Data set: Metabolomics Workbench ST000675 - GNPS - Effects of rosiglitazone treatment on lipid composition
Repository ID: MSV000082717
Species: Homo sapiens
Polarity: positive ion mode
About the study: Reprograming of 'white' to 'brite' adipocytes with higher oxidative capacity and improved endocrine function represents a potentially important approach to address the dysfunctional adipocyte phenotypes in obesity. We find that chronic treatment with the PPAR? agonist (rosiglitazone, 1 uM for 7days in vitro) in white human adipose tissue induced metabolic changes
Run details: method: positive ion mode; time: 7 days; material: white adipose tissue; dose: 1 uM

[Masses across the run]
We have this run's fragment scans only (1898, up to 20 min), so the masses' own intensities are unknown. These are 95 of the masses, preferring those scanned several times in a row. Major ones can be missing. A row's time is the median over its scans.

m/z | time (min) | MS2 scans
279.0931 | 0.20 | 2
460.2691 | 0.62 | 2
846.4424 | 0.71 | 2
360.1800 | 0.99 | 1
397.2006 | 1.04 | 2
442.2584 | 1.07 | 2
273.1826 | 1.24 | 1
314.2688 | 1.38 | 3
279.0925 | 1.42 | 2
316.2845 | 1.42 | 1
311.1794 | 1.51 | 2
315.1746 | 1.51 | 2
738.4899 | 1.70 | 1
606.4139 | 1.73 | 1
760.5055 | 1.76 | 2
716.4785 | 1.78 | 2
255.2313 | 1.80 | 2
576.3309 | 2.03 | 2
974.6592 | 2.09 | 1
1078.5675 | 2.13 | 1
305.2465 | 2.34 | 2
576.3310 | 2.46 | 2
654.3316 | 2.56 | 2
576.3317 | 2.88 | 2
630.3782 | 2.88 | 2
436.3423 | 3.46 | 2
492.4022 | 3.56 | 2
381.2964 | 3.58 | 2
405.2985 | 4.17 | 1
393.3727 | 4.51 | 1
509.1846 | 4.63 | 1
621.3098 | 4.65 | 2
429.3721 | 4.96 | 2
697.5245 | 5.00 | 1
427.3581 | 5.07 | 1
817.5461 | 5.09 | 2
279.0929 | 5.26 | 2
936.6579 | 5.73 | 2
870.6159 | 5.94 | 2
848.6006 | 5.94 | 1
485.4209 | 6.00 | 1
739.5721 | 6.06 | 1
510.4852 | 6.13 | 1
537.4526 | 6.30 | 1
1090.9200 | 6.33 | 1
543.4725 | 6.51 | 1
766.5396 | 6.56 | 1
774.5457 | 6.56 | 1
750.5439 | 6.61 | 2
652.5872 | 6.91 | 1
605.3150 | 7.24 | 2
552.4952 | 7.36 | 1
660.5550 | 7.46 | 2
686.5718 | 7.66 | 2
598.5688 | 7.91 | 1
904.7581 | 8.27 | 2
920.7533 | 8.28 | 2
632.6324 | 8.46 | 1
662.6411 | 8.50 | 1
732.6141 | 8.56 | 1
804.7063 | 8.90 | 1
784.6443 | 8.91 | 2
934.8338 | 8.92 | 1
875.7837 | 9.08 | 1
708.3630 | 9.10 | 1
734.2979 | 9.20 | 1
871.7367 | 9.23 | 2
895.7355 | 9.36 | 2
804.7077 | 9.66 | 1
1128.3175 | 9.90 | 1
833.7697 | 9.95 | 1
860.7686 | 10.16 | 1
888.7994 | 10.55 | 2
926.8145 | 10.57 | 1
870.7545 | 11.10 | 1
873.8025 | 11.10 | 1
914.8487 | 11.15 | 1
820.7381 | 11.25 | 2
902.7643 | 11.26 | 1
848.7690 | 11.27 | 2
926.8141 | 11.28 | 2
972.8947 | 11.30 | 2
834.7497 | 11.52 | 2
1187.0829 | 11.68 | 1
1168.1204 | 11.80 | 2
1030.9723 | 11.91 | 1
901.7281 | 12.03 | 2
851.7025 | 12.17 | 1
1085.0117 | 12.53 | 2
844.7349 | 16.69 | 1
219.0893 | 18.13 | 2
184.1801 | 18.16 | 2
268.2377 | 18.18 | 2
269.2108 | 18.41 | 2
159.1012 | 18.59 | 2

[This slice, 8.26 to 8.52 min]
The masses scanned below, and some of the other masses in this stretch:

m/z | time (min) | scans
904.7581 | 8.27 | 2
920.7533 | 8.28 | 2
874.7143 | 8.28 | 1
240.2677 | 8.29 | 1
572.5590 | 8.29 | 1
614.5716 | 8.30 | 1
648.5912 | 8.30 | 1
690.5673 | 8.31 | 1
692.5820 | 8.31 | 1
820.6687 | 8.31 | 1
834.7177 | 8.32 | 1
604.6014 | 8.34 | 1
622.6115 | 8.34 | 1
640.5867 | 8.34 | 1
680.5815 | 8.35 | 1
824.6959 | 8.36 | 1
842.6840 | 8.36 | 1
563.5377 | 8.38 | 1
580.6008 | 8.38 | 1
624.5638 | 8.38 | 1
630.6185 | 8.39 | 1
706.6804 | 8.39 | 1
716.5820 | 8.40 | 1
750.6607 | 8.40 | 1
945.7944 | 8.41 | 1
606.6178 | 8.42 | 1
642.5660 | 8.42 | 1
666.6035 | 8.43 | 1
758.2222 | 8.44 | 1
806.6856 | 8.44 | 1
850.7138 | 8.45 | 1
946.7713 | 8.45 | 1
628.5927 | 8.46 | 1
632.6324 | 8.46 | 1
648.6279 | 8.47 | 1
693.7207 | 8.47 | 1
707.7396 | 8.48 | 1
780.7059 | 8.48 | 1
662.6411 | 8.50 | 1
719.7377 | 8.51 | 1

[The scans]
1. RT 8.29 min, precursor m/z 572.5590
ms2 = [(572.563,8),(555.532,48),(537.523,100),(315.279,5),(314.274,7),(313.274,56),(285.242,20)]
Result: Best ion formula, uncertain: C35H74NO4+.
Peaks:
572.563 C35H74NO4+ (precursor)
555.532 C35H71O4+ (loss of NH3)
537.523 C35H69O3+ (loss of H2O + NH3)
313.274 C19H37O3+
285.242 C17H33O3+

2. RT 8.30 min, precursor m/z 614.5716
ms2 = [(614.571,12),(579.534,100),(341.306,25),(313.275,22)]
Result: diacylglycerol; DG 16:0_18:0; C37H72O5; [M+NH4]+. Branching and the place of the chain on the backbone are not determined.
Peaks:
614.571 C37H76NO5+ (precursor)
579.534 C37H71O4+ (loss of H2O + NH3)
341.306 C21H41O3+
313.275 C19H37O3+

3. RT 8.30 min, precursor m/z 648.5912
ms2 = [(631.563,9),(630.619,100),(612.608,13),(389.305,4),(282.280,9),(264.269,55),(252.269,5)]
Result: Composition C41H78NO4+; not identified further. Some main peaks are unassigned, so the spectrum may be mixed.

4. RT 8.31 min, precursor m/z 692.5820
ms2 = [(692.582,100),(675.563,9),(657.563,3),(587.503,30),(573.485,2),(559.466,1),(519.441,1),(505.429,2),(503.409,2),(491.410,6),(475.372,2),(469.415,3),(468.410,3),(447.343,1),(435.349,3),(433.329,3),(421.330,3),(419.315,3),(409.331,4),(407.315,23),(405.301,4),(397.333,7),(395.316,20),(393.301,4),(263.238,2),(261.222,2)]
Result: [M+NH4]+ of TG 39:3, C42H74O6 (rule-based lipid annotation).
Peaks:
692.582 C42H78NO6+ (precursor)
587.503 C38H67O4+ (loss of C4H11NO2)
573.485 C37H65O4+ (loss of C5H13NO2)
519.441 C33H59O4+ (loss of C9H19NO2)
503.409 C32H55O4+ (loss of C10H23NO2)
491.410 C31H55O4+
435.349 C27H47O4+
433.329 C27H45O4+
421.330 C26H45O4+
419.315 C26H43O4+
409.331 C25H45O4+
407.315 C25H43O4+
405.301 C25H41O4+
397.333 C24H45O4+
395.316 C24H43O4+
393.301 C24H41O4+
263.238 C18H31O+
261.222 C18H29O+

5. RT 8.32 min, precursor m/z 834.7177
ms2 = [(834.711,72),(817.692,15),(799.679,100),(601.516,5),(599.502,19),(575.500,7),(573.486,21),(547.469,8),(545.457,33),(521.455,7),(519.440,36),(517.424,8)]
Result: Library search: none. No formula scored well. Mass differences fit NH3 to 817.692, H2O + NH3 to 799.679.

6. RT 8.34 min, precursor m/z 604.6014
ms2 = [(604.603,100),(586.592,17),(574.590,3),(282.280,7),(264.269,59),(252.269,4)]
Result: Composition C40H78NO2+; not identified further. (p = 1.00).
Peaks:
604.603 C40H78NO2+ (precursor)
586.592 C40H76NO+ (loss of H2O)
574.590 C39H76NO+ (loss of CH2O)
282.280 C18H36NO+
264.269 C18H34N+
252.269 C17H34N+

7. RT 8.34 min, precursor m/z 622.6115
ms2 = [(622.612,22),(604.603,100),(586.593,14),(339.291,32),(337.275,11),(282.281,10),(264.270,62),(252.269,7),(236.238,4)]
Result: [M+H]+ of Cer 18:1;O2/22:0, C40H79NO3 (rule-based lipid annotation). Double-bond positions are not determined.
Peaks:
622.612 C40H80NO3+ (precursor)
604.603 C40H78NO2+ (loss of H2O)
586.593 C40H76NO+ (loss of 2 H2O)
339.291 C21H39O3+
337.275 C21H37O3+
282.281 C18H36NO+
264.270 C18H34N+
252.269 C17H34N+
236.238 C16H30N+

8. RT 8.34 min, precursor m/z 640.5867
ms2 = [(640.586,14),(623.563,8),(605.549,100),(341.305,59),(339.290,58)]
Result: Lipid: DG 18:0_18:1 (C39H74O5, [M+NH4]+).
Peaks:
640.586 C39H78NO5+ (precursor)
623.563 C39H75O5+ (loss of NH3)
605.549 C39H73O4+ (loss of H2O + NH3)
341.305 C21H41O3+
339.290 C21H39O3+

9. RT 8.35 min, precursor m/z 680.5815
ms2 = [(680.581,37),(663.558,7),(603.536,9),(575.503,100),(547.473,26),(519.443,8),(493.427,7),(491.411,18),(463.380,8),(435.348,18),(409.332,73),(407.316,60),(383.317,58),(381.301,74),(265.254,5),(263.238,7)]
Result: Lipid: TG 38:2 (C41H74O6, [M+NH4]+).
Peaks:
680.581 C41H78NO6+ (precursor)
663.558 C41H75O6+ (loss of NH3)
603.536 C39H71O4+ (loss of C2H7NO2)
575.503 C37H67O4+ (loss of C4H11NO2)
547.473 C35H63O4+ (loss of C6H15NO2)
519.443 C33H59O4+ (loss of C8H19NO2)
493.427 C31H57O4+ (loss of C10H21NO2)
491.411 C31H55O4+ (loss of C10H23NO2)
463.380 C29H51O4+
435.348 C27H47O4+
409.332 C25H45O4+
407.316 C25H43O4+
383.317 C23H43O4+
381.301 C23H41O4+
265.254 C18H33O+
263.238 C18H31O+

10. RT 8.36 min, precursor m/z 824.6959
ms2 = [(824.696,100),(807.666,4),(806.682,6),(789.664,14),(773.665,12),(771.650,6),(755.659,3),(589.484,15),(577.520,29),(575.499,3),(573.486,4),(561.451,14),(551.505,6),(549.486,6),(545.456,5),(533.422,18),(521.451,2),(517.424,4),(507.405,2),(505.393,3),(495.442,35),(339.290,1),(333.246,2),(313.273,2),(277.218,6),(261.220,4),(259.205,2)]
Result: Best ion formula, uncertain: C49H94NO8+. This ion alone may not settle the call. (p = 0.56).
Peaks:
824.696 C49H94NO8+ (precursor)
806.682 C49H92NO7+ (loss of H2O)
789.664 C49H89O7+ (loss of H2O + NH3)
771.650 C49H87O6+ (loss of 2 H2O + NH3)
577.520 C37H69O4+
551.505 C35H67O4+
549.486 C35H65O4+
507.405 C31H55O5+
495.442 C31H59O4+
339.290 C21H39O3+
313.273 C19H37O3+
261.220 C18H29O+
259.205 C18H27O+

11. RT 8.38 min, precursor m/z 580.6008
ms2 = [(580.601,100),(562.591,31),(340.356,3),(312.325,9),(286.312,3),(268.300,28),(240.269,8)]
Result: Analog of Cer 38:0;O2; mass difference -15.9949, -O. Formula C38H77NO2, [M+H]+. Treat the relationship as a lead only.
Peaks:
580.601 C38H78NO2+ (precursor)
562.591 C38H76NO+ (loss of H2O)
340.356 C22H46NO+
312.325 C20H42NO+
286.312 C18H40NO+
268.300 C18H38N+
240.269 C16H34N+

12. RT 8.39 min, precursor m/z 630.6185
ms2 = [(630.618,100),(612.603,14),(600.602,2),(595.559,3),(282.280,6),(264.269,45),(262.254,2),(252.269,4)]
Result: [M+H-H2O]+ of Cer 18:1;O2/24:1, C42H81NO3 (rule-based lipid annotation). Double-bond positions are not determined.
Peaks:
630.618 C42H80NO2+ (precursor)
282.280 C18H36NO+
264.269 C18H34N+
262.254 C18H32N+
252.269 C17H34N+

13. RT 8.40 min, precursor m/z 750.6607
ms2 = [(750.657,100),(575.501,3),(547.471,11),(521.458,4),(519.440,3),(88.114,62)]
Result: Best ion formula, uncertain: C46H88NO6+. A better scan would help confirm this.

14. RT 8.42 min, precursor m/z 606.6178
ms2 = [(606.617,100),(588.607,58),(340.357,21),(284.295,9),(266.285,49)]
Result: Composition C40H80NO2+; not identified further. (p = 1.00). Class: Sphingolipids.
Peaks:
606.617 C40H80NO2+ (precursor)
588.607 C40H78NO+ (loss of H2O)
340.357 C22H46NO+
284.295 C18H38NO+
266.285 C18H36N+

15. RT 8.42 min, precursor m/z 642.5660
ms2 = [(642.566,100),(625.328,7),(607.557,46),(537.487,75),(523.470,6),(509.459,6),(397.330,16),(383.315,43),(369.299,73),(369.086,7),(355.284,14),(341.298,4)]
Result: Composition C38H76NO6+; not identified further. (p = 1.00).
Peaks:
642.566 C38H76NO6+ (precursor)
537.487 C34H65O4+ (loss of C4H11NO2)
523.470 C33H63O4+ (loss of C5H13NO2)
509.459 C32H61O4+ (loss of C6H15NO2)
397.330 C24H45O4+
383.315 C23H43O4+
369.299 C22H41O4+
355.284 C21H39O4+

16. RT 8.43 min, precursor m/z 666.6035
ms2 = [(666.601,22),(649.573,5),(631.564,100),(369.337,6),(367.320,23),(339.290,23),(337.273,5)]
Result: [M+NH4]+ of DG 18:1_20:1, C41H76O5 (rule-based lipid annotation).
Peaks:
666.601 C41H80NO5+ (precursor)
631.564 C41H75O4+ (loss of H2O + NH3)
369.337 C23H45O3+
367.320 C23H43O3+
339.290 C21H39O3+
337.273 C21H37O3+

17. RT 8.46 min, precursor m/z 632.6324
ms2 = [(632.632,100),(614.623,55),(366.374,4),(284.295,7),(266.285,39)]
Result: Composition C42H82NO2+; not identified further. (p = 1.00).
Peaks:
632.632 C42H82NO2+ (precursor)
614.623 C42H80NO+ (loss of H2O)
366.374 C24H48NO+
284.295 C18H38NO+
266.285 C18H36N+

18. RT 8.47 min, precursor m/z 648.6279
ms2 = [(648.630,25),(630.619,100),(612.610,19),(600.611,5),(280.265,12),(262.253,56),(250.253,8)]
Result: Comes out with scan 12, and together they fit one molecule, C42H81NO3, as [M+H-H2O]+ there and [M+H]+ here. The ion is then C42H82NO3+.
Peaks:
648.630 C42H82NO3+ (precursor)
630.619 C42H80NO2+ (loss of H2O)
612.610 C42H78NO+ (loss of 2 H2O)
600.611 C41H78NO+ (loss of CH4O2)
280.265 C18H34NO+
262.253 C18H32N+
250.253 C17H32N+

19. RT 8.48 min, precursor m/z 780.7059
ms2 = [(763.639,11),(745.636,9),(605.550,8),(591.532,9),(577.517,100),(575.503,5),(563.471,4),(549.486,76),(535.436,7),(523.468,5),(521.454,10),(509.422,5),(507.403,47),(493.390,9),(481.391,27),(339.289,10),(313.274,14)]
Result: Likely formula C48H90O6 ([M+NH4]+, ion C48H94NO6+). (p = 0.97). Class: Glycerolipids.
Peaks:
605.550 C39H73O4+ (loss of C9H21NO2)
591.532 C38H71O4+ (loss of C10H23NO2)
577.517 C37H69O4+
549.486 C35H65O4+
521.454 C33H61O4+
509.422 C31H57O5+
481.391 C29H53O5+
339.289 C21H39O3+
313.274 C19H37O3+

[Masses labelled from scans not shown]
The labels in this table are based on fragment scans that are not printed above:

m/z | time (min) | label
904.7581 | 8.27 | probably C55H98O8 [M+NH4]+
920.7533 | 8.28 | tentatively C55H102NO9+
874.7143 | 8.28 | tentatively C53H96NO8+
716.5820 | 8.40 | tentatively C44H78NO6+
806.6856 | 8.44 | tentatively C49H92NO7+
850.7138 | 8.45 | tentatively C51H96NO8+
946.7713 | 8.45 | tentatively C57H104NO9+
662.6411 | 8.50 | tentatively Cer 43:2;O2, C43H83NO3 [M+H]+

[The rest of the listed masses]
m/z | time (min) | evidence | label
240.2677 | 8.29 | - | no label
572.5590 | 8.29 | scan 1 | tentatively C35H74NO4+
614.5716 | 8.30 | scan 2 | DG 16:0_18:0, C37H72O5 [M+NH4]+
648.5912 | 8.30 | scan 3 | probably C41H78NO4+ (the spectrum may be mixed)
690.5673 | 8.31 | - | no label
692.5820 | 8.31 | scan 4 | TG 39:3, C42H74O6 [M+NH4]+
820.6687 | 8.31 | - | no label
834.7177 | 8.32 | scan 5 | no label
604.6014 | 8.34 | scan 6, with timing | probably [M+H-H2O]+ of the molecule that gives 622.6115 (Cer 18:1;O2/22:0)
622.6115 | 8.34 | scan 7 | Cer 18:1;O2/22:0, C40H79NO3 [M+H]+
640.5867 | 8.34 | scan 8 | DG 18:0_18:1, C39H74O5 [M+NH4]+
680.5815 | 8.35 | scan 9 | TG 38:2, C41H74O6 [M+NH4]+
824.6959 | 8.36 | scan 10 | tentatively C49H94NO8+
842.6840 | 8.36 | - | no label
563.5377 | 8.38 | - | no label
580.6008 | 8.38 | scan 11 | probably C38H77NO2 [M+H]+
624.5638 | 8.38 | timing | probably [M+2Na-H]+ of the molecule that gives 580.6008 (C38H77NO2)
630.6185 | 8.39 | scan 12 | Cer 18:1;O2/24:1, C42H81NO3 [M+H-H2O]+
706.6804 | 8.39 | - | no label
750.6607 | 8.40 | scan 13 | tentatively C46H88NO6+
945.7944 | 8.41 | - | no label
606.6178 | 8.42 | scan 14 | C40H80NO2+
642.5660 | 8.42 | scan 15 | C38H76NO6+
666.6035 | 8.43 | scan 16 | DG 18:1_20:1, C41H76O5 [M+NH4]+
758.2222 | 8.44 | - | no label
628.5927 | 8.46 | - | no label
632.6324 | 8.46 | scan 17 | C42H82NO2+
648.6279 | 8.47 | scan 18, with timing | probably [M+H]+ of the molecule that gives 630.6185 (Cer 18:1;O2/24:1)
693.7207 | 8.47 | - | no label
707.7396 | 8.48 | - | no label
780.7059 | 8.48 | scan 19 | probably C48H90O6 [M+NH4]+
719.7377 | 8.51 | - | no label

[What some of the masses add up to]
- At 8.34 min, 2 masses probably come from one molecule, Cer 18:1;O2/22:0 (C40H79NO3): 622.6115 [M+H]+ and 604.6014 [M+H-H2O]+.
- At 8.38 min, 2 masses probably come from one molecule, C38H77NO2: 580.6008 [M+H]+ and 624.5638 [M+2Na-H]+.
- At 8.39 min, 2 masses probably come from one molecule, Cer 18:1;O2/24:1 (C42H81NO3): 630.6185 [M+H-H2O]+ and 648.6279 [M+H]+.